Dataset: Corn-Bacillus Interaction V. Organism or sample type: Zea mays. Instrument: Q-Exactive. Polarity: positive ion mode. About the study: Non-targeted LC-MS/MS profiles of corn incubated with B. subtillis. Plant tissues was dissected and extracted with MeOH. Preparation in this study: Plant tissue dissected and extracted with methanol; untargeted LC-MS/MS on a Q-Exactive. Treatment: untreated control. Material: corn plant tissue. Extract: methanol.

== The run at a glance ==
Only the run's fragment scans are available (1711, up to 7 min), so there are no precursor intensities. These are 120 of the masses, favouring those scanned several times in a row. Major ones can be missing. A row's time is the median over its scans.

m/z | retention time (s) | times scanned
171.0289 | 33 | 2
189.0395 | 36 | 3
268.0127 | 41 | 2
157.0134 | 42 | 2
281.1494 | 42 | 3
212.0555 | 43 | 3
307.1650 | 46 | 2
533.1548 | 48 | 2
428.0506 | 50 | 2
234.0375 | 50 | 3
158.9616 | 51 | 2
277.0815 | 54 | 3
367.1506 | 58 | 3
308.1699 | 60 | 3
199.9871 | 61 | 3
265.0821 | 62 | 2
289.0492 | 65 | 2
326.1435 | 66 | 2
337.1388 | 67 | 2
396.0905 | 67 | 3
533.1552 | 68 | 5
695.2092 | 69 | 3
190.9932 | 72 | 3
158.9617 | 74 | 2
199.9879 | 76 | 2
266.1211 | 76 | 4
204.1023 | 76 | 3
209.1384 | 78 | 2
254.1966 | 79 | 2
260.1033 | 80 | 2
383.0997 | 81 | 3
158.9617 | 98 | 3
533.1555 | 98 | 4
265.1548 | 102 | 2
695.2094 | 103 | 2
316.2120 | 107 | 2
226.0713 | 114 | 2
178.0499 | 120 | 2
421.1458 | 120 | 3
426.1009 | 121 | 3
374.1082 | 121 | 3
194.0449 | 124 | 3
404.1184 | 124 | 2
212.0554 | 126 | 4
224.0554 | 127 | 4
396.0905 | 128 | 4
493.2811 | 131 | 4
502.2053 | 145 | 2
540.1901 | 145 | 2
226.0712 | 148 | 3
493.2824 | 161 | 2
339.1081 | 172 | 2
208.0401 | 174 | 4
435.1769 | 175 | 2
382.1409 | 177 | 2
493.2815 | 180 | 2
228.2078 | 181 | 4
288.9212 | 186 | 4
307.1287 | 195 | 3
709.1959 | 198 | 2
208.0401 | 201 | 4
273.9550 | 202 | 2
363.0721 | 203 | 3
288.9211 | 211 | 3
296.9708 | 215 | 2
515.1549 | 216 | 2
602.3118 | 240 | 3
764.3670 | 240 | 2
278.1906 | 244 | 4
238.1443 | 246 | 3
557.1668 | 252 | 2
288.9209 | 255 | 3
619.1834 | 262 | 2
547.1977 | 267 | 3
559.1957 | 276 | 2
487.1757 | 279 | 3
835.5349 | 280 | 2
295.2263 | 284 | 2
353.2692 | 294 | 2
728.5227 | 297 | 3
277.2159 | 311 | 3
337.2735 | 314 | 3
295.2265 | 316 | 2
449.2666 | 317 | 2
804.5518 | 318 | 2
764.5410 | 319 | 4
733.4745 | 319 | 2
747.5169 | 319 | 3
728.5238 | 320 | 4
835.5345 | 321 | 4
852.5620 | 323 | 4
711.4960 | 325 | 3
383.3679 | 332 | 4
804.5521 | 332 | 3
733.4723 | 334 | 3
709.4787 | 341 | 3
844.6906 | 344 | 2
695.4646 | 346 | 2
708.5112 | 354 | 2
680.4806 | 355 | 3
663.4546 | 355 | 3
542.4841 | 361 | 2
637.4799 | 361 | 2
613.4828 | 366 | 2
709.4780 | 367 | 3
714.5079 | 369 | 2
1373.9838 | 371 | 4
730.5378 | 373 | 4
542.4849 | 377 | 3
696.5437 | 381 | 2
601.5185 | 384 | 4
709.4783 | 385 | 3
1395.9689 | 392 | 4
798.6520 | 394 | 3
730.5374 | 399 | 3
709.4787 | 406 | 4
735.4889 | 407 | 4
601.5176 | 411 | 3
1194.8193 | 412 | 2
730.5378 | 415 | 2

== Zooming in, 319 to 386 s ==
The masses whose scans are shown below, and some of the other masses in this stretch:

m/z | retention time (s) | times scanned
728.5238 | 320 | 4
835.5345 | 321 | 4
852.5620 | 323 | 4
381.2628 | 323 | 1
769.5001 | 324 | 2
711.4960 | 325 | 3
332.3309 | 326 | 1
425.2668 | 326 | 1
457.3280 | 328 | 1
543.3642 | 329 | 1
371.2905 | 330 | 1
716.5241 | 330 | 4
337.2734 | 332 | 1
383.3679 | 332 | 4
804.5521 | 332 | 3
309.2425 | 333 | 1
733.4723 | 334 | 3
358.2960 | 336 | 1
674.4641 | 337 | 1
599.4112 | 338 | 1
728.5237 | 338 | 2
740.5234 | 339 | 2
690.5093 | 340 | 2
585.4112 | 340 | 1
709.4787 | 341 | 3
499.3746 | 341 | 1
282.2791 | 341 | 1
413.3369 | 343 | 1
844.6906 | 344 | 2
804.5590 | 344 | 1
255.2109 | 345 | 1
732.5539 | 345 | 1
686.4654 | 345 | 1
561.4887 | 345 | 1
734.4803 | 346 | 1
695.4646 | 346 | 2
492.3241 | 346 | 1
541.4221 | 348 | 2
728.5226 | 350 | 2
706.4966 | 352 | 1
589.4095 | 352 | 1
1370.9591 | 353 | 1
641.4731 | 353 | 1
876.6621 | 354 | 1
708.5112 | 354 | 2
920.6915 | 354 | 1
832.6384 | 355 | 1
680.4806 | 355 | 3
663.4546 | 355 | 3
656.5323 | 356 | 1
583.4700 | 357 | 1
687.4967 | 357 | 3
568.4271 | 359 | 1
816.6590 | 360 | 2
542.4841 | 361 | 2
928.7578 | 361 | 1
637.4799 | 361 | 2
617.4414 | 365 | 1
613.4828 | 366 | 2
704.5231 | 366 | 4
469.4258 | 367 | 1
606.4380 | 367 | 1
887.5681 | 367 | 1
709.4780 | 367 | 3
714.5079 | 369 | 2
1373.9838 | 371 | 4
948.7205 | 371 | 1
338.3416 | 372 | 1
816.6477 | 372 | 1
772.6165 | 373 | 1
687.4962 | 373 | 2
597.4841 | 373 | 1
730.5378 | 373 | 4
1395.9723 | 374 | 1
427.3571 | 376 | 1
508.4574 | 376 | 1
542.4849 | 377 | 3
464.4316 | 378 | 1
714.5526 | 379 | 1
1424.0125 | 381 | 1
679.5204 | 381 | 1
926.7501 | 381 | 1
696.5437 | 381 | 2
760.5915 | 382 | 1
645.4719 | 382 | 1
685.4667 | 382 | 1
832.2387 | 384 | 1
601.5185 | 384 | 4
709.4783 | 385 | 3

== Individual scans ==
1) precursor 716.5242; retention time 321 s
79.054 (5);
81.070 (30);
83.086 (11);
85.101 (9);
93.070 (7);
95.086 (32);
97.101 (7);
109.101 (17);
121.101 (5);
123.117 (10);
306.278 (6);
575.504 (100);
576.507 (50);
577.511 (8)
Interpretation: Lipid: PE 34:2 (C39H74NO8P, [M+H]+).
Peak assignments: m/z 79.054 C6H7+; m/z 81.070 C6H9+; m/z 83.086 C6H11+; m/z 85.101 C6H13+; m/z 93.070 C7H9+; m/z 95.086 C7H11+; m/z 97.101 C7H13+; m/z 109.101 C8H13+; m/z 121.101 C9H13+; m/z 123.117 C9H15+; m/z 306.278 C20H36NO+; m/z 575.504 C37H67O4+

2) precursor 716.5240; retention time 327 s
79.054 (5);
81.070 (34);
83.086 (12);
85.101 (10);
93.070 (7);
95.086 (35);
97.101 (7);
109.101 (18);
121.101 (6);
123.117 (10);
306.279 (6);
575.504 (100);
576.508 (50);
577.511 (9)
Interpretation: PE 34:2, C39H74NO8P, [M+H]+; phosphatidylethanolamine by its class-specific fragments.
Peak assignments: m/z 79.054 C6H7+; m/z 81.070 C6H9+; m/z 83.086 C6H11+; m/z 85.101 C6H13+; m/z 93.070 C7H9+; m/z 95.086 C7H11+; m/z 97.101 C7H13+; m/z 109.101 C8H13+; m/z 121.101 C9H13+; m/z 123.117 C9H15+; m/z 306.279 C20H36NO+; m/z 575.504 C37H67O4+

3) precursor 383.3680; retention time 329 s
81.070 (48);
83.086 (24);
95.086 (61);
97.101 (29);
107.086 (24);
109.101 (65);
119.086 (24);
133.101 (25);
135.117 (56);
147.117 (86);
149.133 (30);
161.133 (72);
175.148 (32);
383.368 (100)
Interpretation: Ion formula C28H47+; adduct and structure open. (p = 1.00). Class: Steroids and steroid derivatives.
Peak assignments: m/z 81.070 C6H9+; m/z 83.086 C6H11+; m/z 95.086 C7H11+; m/z 97.101 C7H13+; m/z 107.086 C8H11+; m/z 109.101 C8H13+; m/z 119.086 C9H11+; m/z 133.101 C10H13+; m/z 135.117 C10H15+; m/z 147.117 C11H15+; m/z 149.133 C11H17+; m/z 161.133 C12H17+; m/z 175.148 C13H19+; m/z 383.368 C28H47+ precursor
Possible structures (probability): Campesterol, CC(C)C(C)CCC(C)C1CCC2C3CC=C4CC(O)CCC4(C)C3CCC12C as [M+H-H2O]+, p=0.26; 6alpha-hydroxycampestanol, CC(C)C(C)CCC(C)C1CCC2C3CC(O)C4CC(O)CCC4(C)C3CCC12C as [M+H-2H2O]+, p=0.04; something else, p=0.70

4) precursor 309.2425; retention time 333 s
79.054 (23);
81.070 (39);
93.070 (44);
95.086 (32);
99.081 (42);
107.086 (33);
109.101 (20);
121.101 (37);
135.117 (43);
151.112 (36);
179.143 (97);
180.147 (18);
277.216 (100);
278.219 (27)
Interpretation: Ion formula C19H33O3+; adduct and structure open. (p = 1.00).
Peak assignments: m/z 79.054 C6H7+; m/z 81.070 C6H9+; m/z 93.070 C7H9+; m/z 95.086 C7H11+; m/z 99.081 C6H11O+; m/z 107.086 C8H11+; m/z 109.101 C8H13+; m/z 121.101 C9H13+; m/z 135.117 C10H15+; m/z 151.112 C10H15O+; m/z 179.143 C12H19O+; m/z 277.216 C18H29O2+ loss of CH4O

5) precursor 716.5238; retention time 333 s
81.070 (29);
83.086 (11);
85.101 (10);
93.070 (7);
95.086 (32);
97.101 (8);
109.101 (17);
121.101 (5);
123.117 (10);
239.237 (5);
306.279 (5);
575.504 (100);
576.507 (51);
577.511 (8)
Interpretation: phosphatidylethanolamine; PE 34:2; C39H74NO8P; [M+H]+.
Peak assignments: m/z 81.070 C6H9+; m/z 83.086 C6H11+; m/z 85.101 C6H13+; m/z 93.070 C7H9+; m/z 95.086 C7H11+; m/z 97.101 C7H13+; m/z 109.101 C8H13+; m/z 121.101 C9H13+; m/z 123.117 C9H15+; m/z 239.237 C16H31O+; m/z 306.279 C20H36NO+; m/z 575.504 C37H67O4+

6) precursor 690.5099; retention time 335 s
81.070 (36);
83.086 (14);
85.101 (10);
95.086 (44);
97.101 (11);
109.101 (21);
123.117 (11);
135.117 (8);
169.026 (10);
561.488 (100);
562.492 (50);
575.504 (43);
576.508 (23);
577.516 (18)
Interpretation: Ion formula C37H73NO8P+; adduct and structure open. (p = 0.99). Class: Glycerophospholipids.
Peak assignments: m/z 81.070 C6H9+; m/z 83.086 C6H11+; m/z 85.101 C6H13+; m/z 95.086 C7H11+; m/z 97.101 C7H13+; m/z 109.101 C8H13+; m/z 123.117 C9H15+; m/z 135.117 C10H15+; m/z 169.026 C4H10O5P+; m/z 561.488 C36H65O4+

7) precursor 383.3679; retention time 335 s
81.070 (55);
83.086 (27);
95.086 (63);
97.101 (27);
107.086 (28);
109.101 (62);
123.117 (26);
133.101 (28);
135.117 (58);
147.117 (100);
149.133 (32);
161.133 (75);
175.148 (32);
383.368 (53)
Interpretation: Ion formula C28H47+; adduct and structure open. (p = 1.00). Class: Steroids and steroid derivatives.
Peak assignments: m/z 81.070 C6H9+; m/z 83.086 C6H11+; m/z 95.086 C7H11+; m/z 97.101 C7H13+; m/z 107.086 C8H11+; m/z 109.101 C8H13+; m/z 123.117 C9H15+; m/z 133.101 C10H13+; m/z 135.117 C10H15+; m/z 147.117 C11H15+; m/z 149.133 C11H17+; m/z 161.133 C12H17+; m/z 175.148 C13H19+; m/z 383.368 C28H47+ precursor
Possible structures (probability): Campesterol, CC(C)C(C)CCC(C)C1CCC2C3CC=C4CC(O)CCC4(C)C3CCC12C as [M+H-H2O]+, p=0.26; 6alpha-hydroxycampestanol, CC(C)C(C)CCC(C)C1CCC2C3CC(O)C4CC(O)CCC4(C)C3CCC12C as [M+H-2H2O]+, p=0.04; something else, p=0.70

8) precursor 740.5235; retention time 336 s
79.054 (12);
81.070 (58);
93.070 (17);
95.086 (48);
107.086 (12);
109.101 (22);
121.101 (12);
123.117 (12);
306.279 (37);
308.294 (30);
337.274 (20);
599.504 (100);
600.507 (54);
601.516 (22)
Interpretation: Ion formula C41H75NO8P+; adduct and structure open. (p = 1.00). Class: Glycerophospholipids.
Peak assignments: m/z 79.054 C6H7+; m/z 81.070 C6H9+; m/z 93.070 C7H9+; m/z 95.086 C7H11+; m/z 107.086 C8H11+; m/z 109.101 C8H13+; m/z 121.101 C9H13+; m/z 123.117 C9H15+; m/z 306.279 C20H36NO+; m/z 308.294 C20H38NO+; m/z 337.274 C21H37O3+; m/z 599.504 C39H67O4+; m/z 601.516 C39H69O4+

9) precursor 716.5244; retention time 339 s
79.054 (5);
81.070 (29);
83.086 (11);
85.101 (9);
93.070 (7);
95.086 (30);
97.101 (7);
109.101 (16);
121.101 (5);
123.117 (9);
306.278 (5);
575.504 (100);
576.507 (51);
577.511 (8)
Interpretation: Lipid: PE 34:2 (C39H74NO8P, [M+H]+).
Peak assignments: m/z 79.054 C6H7+; m/z 81.070 C6H9+; m/z 83.086 C6H11+; m/z 85.101 C6H13+; m/z 93.070 C7H9+; m/z 95.086 C7H11+; m/z 97.101 C7H13+; m/z 109.101 C8H13+; m/z 121.101 C9H13+; m/z 123.117 C9H15+; m/z 306.278 C20H36NO+; m/z 575.504 C37H67O4+

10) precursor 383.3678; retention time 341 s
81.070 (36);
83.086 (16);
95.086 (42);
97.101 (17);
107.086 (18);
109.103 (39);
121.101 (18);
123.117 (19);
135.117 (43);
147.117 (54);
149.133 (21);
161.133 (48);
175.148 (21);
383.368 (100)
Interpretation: Ion formula C28H47+; adduct and structure open. (p = 1.00).
Peak assignments: m/z 81.070 C6H9+; m/z 83.086 C6H11+; m/z 95.086 C7H11+; m/z 97.101 C7H13+; m/z 107.086 C8H11+; m/z 121.101 C9H13+; m/z 123.117 C9H15+; m/z 135.117 C10H15+; m/z 147.117 C11H15+; m/z 149.133 C11H17+; m/z 161.133 C12H17+; m/z 175.148 C13H19+; m/z 383.368 C28H47+ precursor
Possible structures (probability): Campesterol, CC(C)C(C)CCC(C)C1CCC2C3CC=C4CC(O)CCC4(C)C3CCC12C as [M+H-H2O]+, p=0.26; 6alpha-hydroxycampestanol, CC(C)C(C)CCC(C)C1CCC2C3CC(O)C4CC(O)CCC4(C)C3CCC12C as [M+H-2H2O]+, p=0.04; something else, p=0.70

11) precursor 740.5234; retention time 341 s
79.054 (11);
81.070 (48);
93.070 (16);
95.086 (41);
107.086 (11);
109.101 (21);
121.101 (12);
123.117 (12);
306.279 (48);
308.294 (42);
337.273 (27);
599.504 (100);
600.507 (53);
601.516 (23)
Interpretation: Ion formula C41H75NO8P+; adduct and structure open. (p = 1.00). Class: Glycerophospholipids.
Peak assignments: m/z 79.054 C6H7+; m/z 81.070 C6H9+; m/z 93.070 C7H9+; m/z 95.086 C7H11+; m/z 107.086 C8H11+; m/z 109.101 C8H13+; m/z 121.101 C9H13+; m/z 123.117 C9H15+; m/z 306.279 C20H36NO+; m/z 308.294 C20H38NO+; m/z 337.273 C21H37O3+; m/z 599.504 C39H67O4+; m/z 601.516 C39H69O4+

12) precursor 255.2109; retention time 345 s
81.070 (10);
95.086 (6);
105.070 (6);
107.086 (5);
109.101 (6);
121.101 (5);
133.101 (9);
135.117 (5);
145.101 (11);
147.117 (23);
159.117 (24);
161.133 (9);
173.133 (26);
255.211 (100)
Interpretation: Ion formula C19H27+; adduct and structure open. (p = 1.00). Class: Steroids and steroid derivatives.
Peak assignments: m/z 81.070 C6H9+; m/z 95.086 C7H11+; m/z 105.070 C8H9+; m/z 107.086 C8H11+; m/z 109.101 C8H13+; m/z 121.101 C9H13+; m/z 133.101 C10H13+; m/z 135.117 C10H15+; m/z 145.101 C11H13+; m/z 147.117 C11H15+; m/z 159.117 C12H15+ loss of C7H12; m/z 161.133 C12H17+ loss of C7H10; m/z 173.133 C13H17+ loss of C6H10; m/z 255.211 C19H27+ precursor
Possible structures for C19H30O2 [M+H-2H2O]+ (probability): CC12C=CCC1C1C(O)CC3CC(O)CCC3(C)C1CC2, p=0.10; something else, p=0.90

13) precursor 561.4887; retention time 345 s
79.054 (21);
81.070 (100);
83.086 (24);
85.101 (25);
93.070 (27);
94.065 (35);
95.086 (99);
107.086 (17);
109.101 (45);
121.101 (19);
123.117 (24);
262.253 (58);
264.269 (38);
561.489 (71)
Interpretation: Ion formula C36H65O4+; adduct and structure open. (p = 0.99).
Peak assignments: m/z 79.054 C6H7+; m/z 81.070 C6H9+; m/z 83.086 C6H11+; m/z 85.101 C6H13+; m/z 93.070 C7H9+; m/z 95.086 C7H11+; m/z 107.086 C8H11+; m/z 109.101 C8H13+; m/z 121.101 C9H13+; m/z 123.117 C9H15+; m/z 561.489 C36H65O4+ precursor

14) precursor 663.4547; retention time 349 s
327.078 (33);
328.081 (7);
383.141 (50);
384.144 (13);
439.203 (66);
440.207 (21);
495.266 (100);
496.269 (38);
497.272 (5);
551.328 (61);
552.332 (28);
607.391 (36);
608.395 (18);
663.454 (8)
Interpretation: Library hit: Tris(2,4-di-tert-butylphenyl)phosphate; C42H63O4P; [M+H]+; CC(C)(C)c1ccc(OP(=O)(Oc2ccc(C(C)(C)C)cc2C(C)(C)C)Oc2ccc(C(C)(C)C)cc2C(C)(C)C)c(C(C)(C)C)c1.
Peak assignments: m/z 327.078 C18H16O4P+; m/z 383.141 C22H24O4P+; m/z 439.203 C26H32O4P+; m/z 495.266 C30H40O4P+; m/z 551.328 C34H48O4P+; m/z 607.391 C38H56O4P+ loss of C4H8; m/z 663.454 C42H64O4P+ precursor

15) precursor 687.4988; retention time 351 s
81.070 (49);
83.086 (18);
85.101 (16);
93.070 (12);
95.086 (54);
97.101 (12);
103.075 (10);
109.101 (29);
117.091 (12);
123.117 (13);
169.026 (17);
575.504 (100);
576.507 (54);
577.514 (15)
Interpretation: Ion C38H72O8P+, likely [M+H]+ of C38H71O8P; structure open. (p = 0.96).
Peak assignments: m/z 81.070 C6H9+; m/z 83.086 C6H11+; m/z 85.101 C6H13+; m/z 93.070 C7H9+; m/z 95.086 C7H11+; m/z 97.101 C7H13+; m/z 103.075 C5H11O2+; m/z 109.101 C8H13+; m/z 117.091 C6H13O2+; m/z 123.117 C9H15+; m/z 169.026 C4H10O5P+; m/z 575.504 C37H67O4+

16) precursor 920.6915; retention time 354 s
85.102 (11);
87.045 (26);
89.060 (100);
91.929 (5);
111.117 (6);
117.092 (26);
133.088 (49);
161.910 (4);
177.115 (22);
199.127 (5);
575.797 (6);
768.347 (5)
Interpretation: Ion formula C46H98NO16+; adduct and structure open. (p = 0.96). Class: Organooxygen compounds.
Peak assignments: m/z 85.102 C6H13+; m/z 87.045 C4H7O2+; m/z 89.060 C4H9O2+; m/z 111.117 C8H15+; m/z 177.115 C11H15NO+•

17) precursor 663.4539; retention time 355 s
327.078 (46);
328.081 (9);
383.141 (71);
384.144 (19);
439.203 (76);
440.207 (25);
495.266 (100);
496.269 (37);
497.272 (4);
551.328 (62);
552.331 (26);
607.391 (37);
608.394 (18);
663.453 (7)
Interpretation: Neutral formula C42H63O4P ([M+H]+); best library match Tris(2,4-di-tert-butylphenyl)phosphate, SMILES CC(C)(C)c1ccc(OP(=O)(Oc2ccc(C(C)(C)C)cc2C(C)(C)C)Oc2ccc(C(C)(C)C)cc2C(C)(C)C)c(C(C)(C)C)c1.
Peak assignments: m/z 327.078 C18H16O4P+; m/z 383.141 C22H24O4P+; m/z 439.203 C26H32O4P+; m/z 495.266 C30H40O4P+; m/z 551.328 C34H48O4P+; m/z 607.391 C38H56O4P+ loss of C4H8; m/z 663.453 C42H64O4P+ precursor

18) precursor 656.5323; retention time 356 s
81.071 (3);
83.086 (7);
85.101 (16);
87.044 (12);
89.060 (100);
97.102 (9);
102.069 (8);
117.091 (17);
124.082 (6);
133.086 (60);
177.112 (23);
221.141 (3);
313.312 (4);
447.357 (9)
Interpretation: Tentatively CCCCCCCCCCCCCCCCOCCOCCOCCOCCOCCOCCOCCOCCOCCO or a related isomer (C34H70O10, [M+NH4]+). (p = 0.64). Class: Organooxygen compounds.
Peak assignments: m/z 83.086 C6H11+; m/z 85.101 C6H13+; m/z 87.044 C4H7O2+; m/z 97.102 C7H13+; m/z 117.091 C6H13O2+

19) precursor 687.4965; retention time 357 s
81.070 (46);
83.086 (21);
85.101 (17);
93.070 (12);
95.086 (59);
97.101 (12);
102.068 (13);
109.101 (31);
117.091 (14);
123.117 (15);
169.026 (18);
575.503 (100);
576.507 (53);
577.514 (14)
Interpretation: Ion C38H72O8P+, likely [M+H]+ of C38H71O8P; structure open. (p = 0.96). Class: Glycerophospholipids.
Peak assignments: m/z 81.070 C6H9+; m/z 83.086 C6H11+; m/z 85.101 C6H13+; m/z 93.070 C7H9+; m/z 95.086 C7H11+; m/z 97.101 C7H13+; m/z 109.101 C8H13+; m/z 117.091 C6H13O2+; m/z 123.117 C9H15+; m/z 169.026 C4H10O5P+; m/z 575.503 C37H67O4+

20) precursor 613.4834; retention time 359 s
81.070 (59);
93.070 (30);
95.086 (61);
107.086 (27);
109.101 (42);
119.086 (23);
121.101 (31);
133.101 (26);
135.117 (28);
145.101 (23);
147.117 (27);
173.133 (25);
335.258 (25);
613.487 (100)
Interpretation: Tentative: DG 18:3_18:3 (C39H64O5, [M+H]+).
Peak assignments: m/z 81.070 C6H9+; m/z 93.070 C7H9+; m/z 95.086 C7H11+; m/z 107.086 C8H11+; m/z 109.101 C8H13+; m/z 119.086 C9H11+; m/z 121.101 C9H13+; m/z 133.101 C10H13+; m/z 135.117 C10H15+; m/z 145.101 C11H13+; m/z 147.117 C11H15+; m/z 173.133 C13H17+; m/z 613.487 C39H65O5+ precursor

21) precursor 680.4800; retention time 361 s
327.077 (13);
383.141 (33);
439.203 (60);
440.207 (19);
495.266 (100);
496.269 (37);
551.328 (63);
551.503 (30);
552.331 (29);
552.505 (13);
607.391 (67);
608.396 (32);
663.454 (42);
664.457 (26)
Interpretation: This mass peaks at the same time as that of scan 14, and the two masses fit one molecule, C42H63O4P, as [M+H]+ there and [M+NH4]+ here. So this ion is probably C42H67NO4P+.
Peak assignments: m/z 327.077 C18H16O4P+; m/z 383.141 C22H24O4P+; m/z 439.203 C26H32O4P+; m/z 495.266 C30H40O4P+; m/z 551.328 C34H48O4P+; m/z 551.503 C38H65NO+•; m/z 607.391 C38H56O4P+ loss of C4H11N; m/z 663.454 C42H64O4P+ loss of NH3

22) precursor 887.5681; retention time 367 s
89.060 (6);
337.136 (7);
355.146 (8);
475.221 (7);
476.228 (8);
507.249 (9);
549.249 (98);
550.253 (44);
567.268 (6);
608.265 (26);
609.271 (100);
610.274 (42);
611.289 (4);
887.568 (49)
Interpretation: Ion C55H75N4O6+, likely [M+H]+ of C55H74N4O6; structure open. (p = 0.92). Class: Tetrapyrroles and derivatives.
Peak assignments: m/z 337.136 C23H17N2O+; m/z 355.146 C23H19N2O2+; m/z 475.221 C28H31N2O5+; m/z 507.249 C29H35N2O6+; m/z 549.249 C33H33N4O4+; m/z 608.265 C35H36N4O6+•; m/z 609.271 C35H37N4O6+; m/z 887.568 C55H75N4O6+ precursor
Possible structures for C55H74N4O6 [M+H]+ (probability): Bacteriochlorophyll B, CC=C1c2cc3[nH]c4c(c3C)C(=O)C(C(=O)OC)c4c3nc(cc4[nH]c(cc(n2)C1C)c(C(C)=O)c4C)C(C)C3CCC(=O)OCC=C(C)CCCC(C)CCCC(C)CCCC(C)C, p=0.19; C=Cc1c2[nH]c(c1C)C=C1NC(=C3c4[nH]c(c(C)c4C(=O)C3C(=O)OC)C=c3[nH]c(c(C=O)c3CC)=C2)C(CCC(=O)OCC=C(C)CCCC(C)CCCC(C)CCCC(C)C)C1C, p=0.06; C=CC1=C(C)C2=NC1=CC1=NC(=CC3=C(C)C4=C(O)C(C(=O)OC)C(=C5NC(=C2)C(C)C5CCC(=O)OCC=C(C)CCCC(C)CCCC(C)CCCC(C)C)C4=N3)C(CC)=C1OC, p=0.04; something else, p=0.71

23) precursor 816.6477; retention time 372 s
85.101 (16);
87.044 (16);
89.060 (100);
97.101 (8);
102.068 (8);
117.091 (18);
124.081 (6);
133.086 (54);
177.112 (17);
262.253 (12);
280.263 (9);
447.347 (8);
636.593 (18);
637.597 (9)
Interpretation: Ion C42H90NO13+, likely [M+NH4]+ of C42H86O13; structure open. (p = 0.92). Class: Organooxygen compounds.
Peak assignments: m/z 85.101 C6H13+; m/z 87.044 C4H7O2+; m/z 89.060 C4H9O2+; m/z 97.101 C7H13+; m/z 117.091 C6H13O2+; m/z 133.086 C6H13O3+; m/z 177.112 C8H17O4+; m/z 262.253 C18H32N+; m/z 280.263 C18H34NO+; m/z 447.347 C28H47O4+; m/z 636.593 C40H78NO4+

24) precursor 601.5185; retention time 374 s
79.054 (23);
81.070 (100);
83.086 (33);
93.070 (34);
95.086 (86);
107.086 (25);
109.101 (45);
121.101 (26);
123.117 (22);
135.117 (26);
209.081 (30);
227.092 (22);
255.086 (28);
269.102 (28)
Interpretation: Ion C39H69O4+, likely [M+H-H2O]+ of C39H70O5; structure open. (p = 0.91). Class: Glycerolipids.
Peak assignments: m/z 79.054 C6H7+; m/z 81.070 C6H9+; m/z 83.086 C6H11+; m/z 93.070 C7H9+; m/z 95.086 C7H11+; m/z 107.086 C8H11+; m/z 109.101 C8H13+; m/z 121.101 C9H13+; m/z 123.117 C9H15+; m/z 135.117 C10H15+; m/z 209.081 C11H13O4+

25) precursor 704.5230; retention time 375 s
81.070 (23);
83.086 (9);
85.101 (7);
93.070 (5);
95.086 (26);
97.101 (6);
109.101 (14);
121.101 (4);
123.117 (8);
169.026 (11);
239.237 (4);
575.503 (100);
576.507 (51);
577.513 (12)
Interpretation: Ion formula C38H75NO8P+; adduct and structure open. (p = 0.97).
Peak assignments: m/z 81.070 C6H9+; m/z 83.086 C6H11+; m/z 85.101 C6H13+; m/z 93.070 C7H9+; m/z 95.086 C7H11+; m/z 97.101 C7H13+; m/z 109.101 C8H13+; m/z 121.101 C9H13+; m/z 123.117 C9H15+; m/z 169.026 C4H10O5P+; m/z 239.237 C16H31O+; m/z 575.503 C37H67O4+

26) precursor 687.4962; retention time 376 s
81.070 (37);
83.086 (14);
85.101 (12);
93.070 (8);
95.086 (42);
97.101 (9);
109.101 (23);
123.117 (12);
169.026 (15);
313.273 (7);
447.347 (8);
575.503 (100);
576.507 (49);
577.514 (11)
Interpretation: Ion C38H72O8P+, likely [M+H]+ of C38H71O8P; structure open. (p = 0.96). Class: Glycerophospholipids.
Peak assignments: m/z 81.070 C6H9+; m/z 83.086 C6H11+; m/z 85.101 C6H13+; m/z 93.070 C7H9+; m/z 95.086 C7H11+; m/z 97.101 C7H13+; m/z 109.101 C8H13+; m/z 123.117 C9H15+; m/z 169.026 C4H10O5P+; m/z 313.273 C19H37O3+; m/z 447.347 C28H47O4+; m/z 575.503 C37H67O4+

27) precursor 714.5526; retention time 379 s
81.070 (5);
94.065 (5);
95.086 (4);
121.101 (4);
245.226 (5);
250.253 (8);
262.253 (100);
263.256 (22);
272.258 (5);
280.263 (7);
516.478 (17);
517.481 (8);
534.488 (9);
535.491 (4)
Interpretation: A weak lead: HexCer 34:2;O3, C40H75NO9, [M+H]+. (p = 0.52).
Peak assignments: m/z 81.070 C6H9+; m/z 94.065 C6H8N+; m/z 95.086 C7H11+; m/z 121.101 C9H13+; m/z 245.226 C18H29+; m/z 250.253 C17H32N+; m/z 262.253 C18H32N+; m/z 272.258 C16H34NO2+; m/z 280.263 C18H34NO+; m/z 516.478 C34H62NO2+; m/z 534.488 C34H64NO3+

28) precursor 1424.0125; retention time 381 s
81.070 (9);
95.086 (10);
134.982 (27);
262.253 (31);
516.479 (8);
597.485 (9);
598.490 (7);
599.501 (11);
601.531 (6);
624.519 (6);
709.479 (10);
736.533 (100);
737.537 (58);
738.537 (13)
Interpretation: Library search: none. Formula: undetermined. By mass alone: 95.086 C7H11+, 81.070 C6H9+.

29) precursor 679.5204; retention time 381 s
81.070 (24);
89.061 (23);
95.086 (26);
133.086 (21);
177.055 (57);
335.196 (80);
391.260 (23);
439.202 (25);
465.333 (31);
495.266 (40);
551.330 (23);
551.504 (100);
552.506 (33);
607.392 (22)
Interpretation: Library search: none. Formula: undetermined. By mass alone: 95.086 C7H11+, 89.061 C4H9O2+, 81.070 C6H9+.

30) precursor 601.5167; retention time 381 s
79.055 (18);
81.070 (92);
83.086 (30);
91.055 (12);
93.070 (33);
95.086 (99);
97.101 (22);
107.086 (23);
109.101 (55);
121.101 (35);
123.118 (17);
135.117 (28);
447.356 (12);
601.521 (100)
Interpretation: Ion C39H69O4+, likely [M+H-H2O]+ of C39H70O5; structure open. (p = 0.94). Class: Glycerolipids.
Peak assignments: m/z 79.055 C6H7+; m/z 81.070 C6H9+; m/z 83.086 C6H11+; m/z 91.055 C7H7+; m/z 93.070 C7H9+; m/z 95.086 C7H11+; m/z 97.101 C7H13+; m/z 107.086 C8H11+; m/z 109.101 C8H13+; m/z 121.101 C9H13+; m/z 135.117 C10H15+; m/z 601.521 C39H69O4+ precursor

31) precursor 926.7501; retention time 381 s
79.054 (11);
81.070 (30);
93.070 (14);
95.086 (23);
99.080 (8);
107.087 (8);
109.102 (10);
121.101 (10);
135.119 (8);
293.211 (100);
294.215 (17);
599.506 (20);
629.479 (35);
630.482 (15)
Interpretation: Best ion formula, uncertain: C57H100NO8+.
Peak assignments: m/z 79.054 C6H7+; m/z 81.070 C6H9+; m/z 93.070 C7H9+; m/z 95.086 C7H11+; m/z 99.080 C6H11O+; m/z 121.101 C9H13+; m/z 293.211 C18H29O3+; m/z 599.506 C39H67O4+; m/z 629.479 C39H65O6+

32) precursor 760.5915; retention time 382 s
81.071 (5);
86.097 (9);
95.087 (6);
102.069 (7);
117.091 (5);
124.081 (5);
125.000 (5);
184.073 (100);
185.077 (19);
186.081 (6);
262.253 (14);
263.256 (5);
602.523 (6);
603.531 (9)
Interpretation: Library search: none. Formula: undetermined. By mass alone: 95.087 C7H11+, 86.097 C5H12N+.

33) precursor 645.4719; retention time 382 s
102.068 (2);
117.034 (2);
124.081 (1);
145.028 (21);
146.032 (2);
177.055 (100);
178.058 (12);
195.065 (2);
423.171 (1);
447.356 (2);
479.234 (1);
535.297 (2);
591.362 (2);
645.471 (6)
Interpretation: Best ion formula, uncertain: C39H65O7+. (p = 0.87).
Peak assignments: m/z 145.028 C9H5O2+; m/z 177.055 C10H9O3+; m/z 645.471 C39H65O7+ precursor

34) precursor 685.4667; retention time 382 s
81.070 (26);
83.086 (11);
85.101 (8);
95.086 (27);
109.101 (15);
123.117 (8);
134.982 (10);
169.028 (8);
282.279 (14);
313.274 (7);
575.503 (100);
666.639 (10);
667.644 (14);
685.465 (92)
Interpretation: Best ion formula, uncertain: C41H65O8+. This ion alone may not settle the call.

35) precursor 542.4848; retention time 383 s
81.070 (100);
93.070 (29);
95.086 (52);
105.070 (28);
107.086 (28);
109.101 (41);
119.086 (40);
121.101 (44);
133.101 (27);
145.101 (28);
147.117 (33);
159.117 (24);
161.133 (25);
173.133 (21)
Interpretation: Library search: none. Formula: undetermined. By mass alone: 173.133 C13H17+, 161.133 C12H17+, 159.117 C12H15+, 147.117 C11H15+, 145.101 C11H13+, 133.101 C10H13+, 121.101 C9H13+, 119.086 C9H11+, 109.101 C8H13+, 107.086 C8H11+, 105.070 C8H9+, 95.086 C7H11+, 93.070 C7H9+, 81.070 C6H9+.

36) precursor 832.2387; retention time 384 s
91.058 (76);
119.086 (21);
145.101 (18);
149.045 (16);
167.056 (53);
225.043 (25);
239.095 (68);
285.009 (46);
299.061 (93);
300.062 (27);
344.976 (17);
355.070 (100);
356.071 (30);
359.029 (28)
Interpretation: Likely siloxane background ion. (p = 0.95)

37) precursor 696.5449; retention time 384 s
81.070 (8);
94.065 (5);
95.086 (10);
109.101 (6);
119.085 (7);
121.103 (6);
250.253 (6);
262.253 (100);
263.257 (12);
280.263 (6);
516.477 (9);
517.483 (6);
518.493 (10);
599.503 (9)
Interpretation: Comes out with scan 27, and the two masses fit one molecule, C40H75NO9, as [M+H]+ there and [M+H-H2O]+ here. Going by this scan only: C39H67FN9O+ fits the precursor's mass; [M+H]+ of C39H66FN9O. Structure not assigned.
Peak assignments: m/z 81.070 C6H9+; m/z 94.065 C6H8N+; m/z 95.086 C7H11+; m/z 109.101 C8H13+; m/z 119.085 C9H11+; m/z 121.103 C6H14FO+; m/z 250.253 C17H32N+; m/z 517.483 C32H61N4O+

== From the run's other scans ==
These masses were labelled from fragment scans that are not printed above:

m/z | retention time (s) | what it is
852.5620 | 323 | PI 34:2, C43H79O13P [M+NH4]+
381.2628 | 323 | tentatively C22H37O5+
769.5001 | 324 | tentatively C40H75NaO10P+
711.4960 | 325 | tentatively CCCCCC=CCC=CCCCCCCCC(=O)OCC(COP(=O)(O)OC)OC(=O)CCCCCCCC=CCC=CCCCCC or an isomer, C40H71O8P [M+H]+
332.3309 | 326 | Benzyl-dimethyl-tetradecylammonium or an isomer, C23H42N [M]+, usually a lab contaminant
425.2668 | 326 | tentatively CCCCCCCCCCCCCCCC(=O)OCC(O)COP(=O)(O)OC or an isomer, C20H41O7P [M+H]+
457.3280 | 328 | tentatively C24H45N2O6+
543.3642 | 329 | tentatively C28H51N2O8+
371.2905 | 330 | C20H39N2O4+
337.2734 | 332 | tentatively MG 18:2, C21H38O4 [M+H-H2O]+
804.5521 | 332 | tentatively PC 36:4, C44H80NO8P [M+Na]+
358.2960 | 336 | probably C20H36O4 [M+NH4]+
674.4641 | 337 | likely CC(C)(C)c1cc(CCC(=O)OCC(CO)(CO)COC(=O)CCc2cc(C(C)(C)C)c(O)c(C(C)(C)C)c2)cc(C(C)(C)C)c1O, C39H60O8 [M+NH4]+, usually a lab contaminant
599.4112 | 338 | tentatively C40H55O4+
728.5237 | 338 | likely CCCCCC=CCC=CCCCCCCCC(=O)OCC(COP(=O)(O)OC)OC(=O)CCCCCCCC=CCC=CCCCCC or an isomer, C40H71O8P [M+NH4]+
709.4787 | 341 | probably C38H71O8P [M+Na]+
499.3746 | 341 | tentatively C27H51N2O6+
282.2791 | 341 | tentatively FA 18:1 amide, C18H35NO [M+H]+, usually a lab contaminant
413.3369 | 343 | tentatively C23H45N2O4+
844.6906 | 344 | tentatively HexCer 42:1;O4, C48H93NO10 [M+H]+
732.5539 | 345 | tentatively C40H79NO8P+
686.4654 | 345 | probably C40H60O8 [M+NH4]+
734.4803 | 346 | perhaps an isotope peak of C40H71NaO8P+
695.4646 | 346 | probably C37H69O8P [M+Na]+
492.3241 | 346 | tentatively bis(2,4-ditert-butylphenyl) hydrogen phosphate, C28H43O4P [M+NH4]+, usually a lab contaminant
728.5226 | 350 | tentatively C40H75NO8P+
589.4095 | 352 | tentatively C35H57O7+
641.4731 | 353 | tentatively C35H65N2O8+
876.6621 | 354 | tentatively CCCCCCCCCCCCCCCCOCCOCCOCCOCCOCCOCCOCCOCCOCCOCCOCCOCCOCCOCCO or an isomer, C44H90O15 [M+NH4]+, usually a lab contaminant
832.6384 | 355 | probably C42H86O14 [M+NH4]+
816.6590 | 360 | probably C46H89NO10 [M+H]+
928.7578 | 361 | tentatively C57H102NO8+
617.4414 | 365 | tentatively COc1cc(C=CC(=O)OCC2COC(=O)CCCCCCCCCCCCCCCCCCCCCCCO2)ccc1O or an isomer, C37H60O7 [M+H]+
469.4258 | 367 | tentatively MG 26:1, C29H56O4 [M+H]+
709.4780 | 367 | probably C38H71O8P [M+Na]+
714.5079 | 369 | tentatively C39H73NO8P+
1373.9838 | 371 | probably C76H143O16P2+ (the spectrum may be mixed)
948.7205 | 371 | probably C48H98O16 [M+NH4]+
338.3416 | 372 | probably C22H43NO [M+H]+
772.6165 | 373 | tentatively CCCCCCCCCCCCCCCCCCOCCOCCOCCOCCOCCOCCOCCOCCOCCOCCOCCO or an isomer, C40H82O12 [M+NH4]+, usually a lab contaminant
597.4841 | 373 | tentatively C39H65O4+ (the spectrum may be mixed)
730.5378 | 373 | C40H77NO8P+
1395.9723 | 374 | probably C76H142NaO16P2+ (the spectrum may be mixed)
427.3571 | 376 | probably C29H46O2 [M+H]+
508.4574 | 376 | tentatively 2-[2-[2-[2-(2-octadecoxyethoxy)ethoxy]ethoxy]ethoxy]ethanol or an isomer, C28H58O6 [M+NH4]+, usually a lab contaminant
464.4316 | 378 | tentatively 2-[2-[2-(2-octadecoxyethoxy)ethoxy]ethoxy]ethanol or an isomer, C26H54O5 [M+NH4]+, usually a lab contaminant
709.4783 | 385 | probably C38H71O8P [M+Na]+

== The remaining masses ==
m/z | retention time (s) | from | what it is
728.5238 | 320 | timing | probably [M+NH4]+ of the molecule that gives 711.4960 (C40H71O8P)
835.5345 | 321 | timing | probably [M+H]+ of the molecule that gives 852.5620 (PI 34:2)
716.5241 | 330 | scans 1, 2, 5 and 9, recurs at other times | PE 34:2, C39H74NO8P [M+H]+ (perhaps background, or a peak's tail)
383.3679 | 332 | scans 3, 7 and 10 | C28H47+
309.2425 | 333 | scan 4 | C19H33O3+
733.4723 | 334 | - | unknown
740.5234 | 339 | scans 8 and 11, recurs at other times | C41H75NO8P+ (perhaps background, or a peak's tail)
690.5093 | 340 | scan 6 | C37H73NO8P+
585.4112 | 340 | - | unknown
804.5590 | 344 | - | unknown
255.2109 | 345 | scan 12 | C19H27+
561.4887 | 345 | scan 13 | C36H65O4+
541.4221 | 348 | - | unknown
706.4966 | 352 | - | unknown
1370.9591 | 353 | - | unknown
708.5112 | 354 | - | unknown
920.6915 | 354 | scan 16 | C46H98NO16+
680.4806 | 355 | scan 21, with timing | probably [M+NH4]+ of the molecule that gives 663.4546 (putatively Tris(2,4-di-tert-butylphenyl)phosphate), usually a lab contaminant
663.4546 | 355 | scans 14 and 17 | putatively Tris(2,4-di-tert-butylphenyl)phosphate, C42H63O4P [M+H]+, usually a lab contaminant
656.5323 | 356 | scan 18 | tentatively CCCCCCCCCCCCCCCCOCCOCCOCCOCCOCCOCCOCCOCCOCCO or an isomer, C34H70O10 [M+NH4]+, usually a lab contaminant
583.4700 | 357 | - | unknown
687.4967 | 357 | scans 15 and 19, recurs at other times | probably C38H71O8P [M+H]+ (perhaps background, or a peak's tail)
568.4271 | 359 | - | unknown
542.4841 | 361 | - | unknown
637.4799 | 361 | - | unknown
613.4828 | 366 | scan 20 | tentatively DG 18:3_18:3 or an isomer, C39H64O5 [M+H]+
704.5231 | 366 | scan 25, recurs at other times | C38H75NO8P+ (perhaps background, or a peak's tail)
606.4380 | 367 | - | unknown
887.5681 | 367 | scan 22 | probably C55H74N4O6 [M+H]+
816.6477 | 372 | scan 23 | probably C42H86O13 [M+NH4]+
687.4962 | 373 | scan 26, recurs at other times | probably C38H71O8P [M+H]+ (perhaps background, or a peak's tail)
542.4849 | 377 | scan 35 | unknown
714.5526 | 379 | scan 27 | tentatively HexCer 34:2;O3, C40H75NO9 [M+H]+
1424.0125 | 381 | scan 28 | unknown
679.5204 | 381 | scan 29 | unknown
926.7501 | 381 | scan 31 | tentatively C57H100NO8+
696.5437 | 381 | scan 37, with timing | probably C39H66FN9O [M+H]+, though it may just be [M+H-H2O]+ of the molecule that gives 714.5526 (tentatively HexCer 34:2;O3)
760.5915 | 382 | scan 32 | unknown
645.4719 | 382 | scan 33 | tentatively C39H65O7+
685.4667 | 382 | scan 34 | tentatively C41H65O8+
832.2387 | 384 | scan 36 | probably a siloxane background ion
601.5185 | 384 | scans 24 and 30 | probably C39H70O5 [M+H-H2O]+

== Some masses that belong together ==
- At 323 s, 2 masses probably come from one molecule, PI 34:2 (C43H79O13P): 852.5620 [M+NH4]+ and 835.5345 [M+H]+.
- At 325 s, 2 masses probably come from one molecule, tentatively CCCCCC=CCC=CCCCCCCCC(=O)OCC(COP(=O)(O)OC)OC(=O)CCCCCCCC=CCC=CCCCCC or an isomer (C40H71O8P): 711.4960 [M+H]+ and 728.5238 [M+NH4]+.
- At 355 s, 2 masses probably come from one molecule, putatively Tris(2,4-di-tert-butylphenyl)phosphate (C42H63O4P), usually a lab contaminant: 663.4546 [M+H]+ and 680.4806 [M+NH4]+.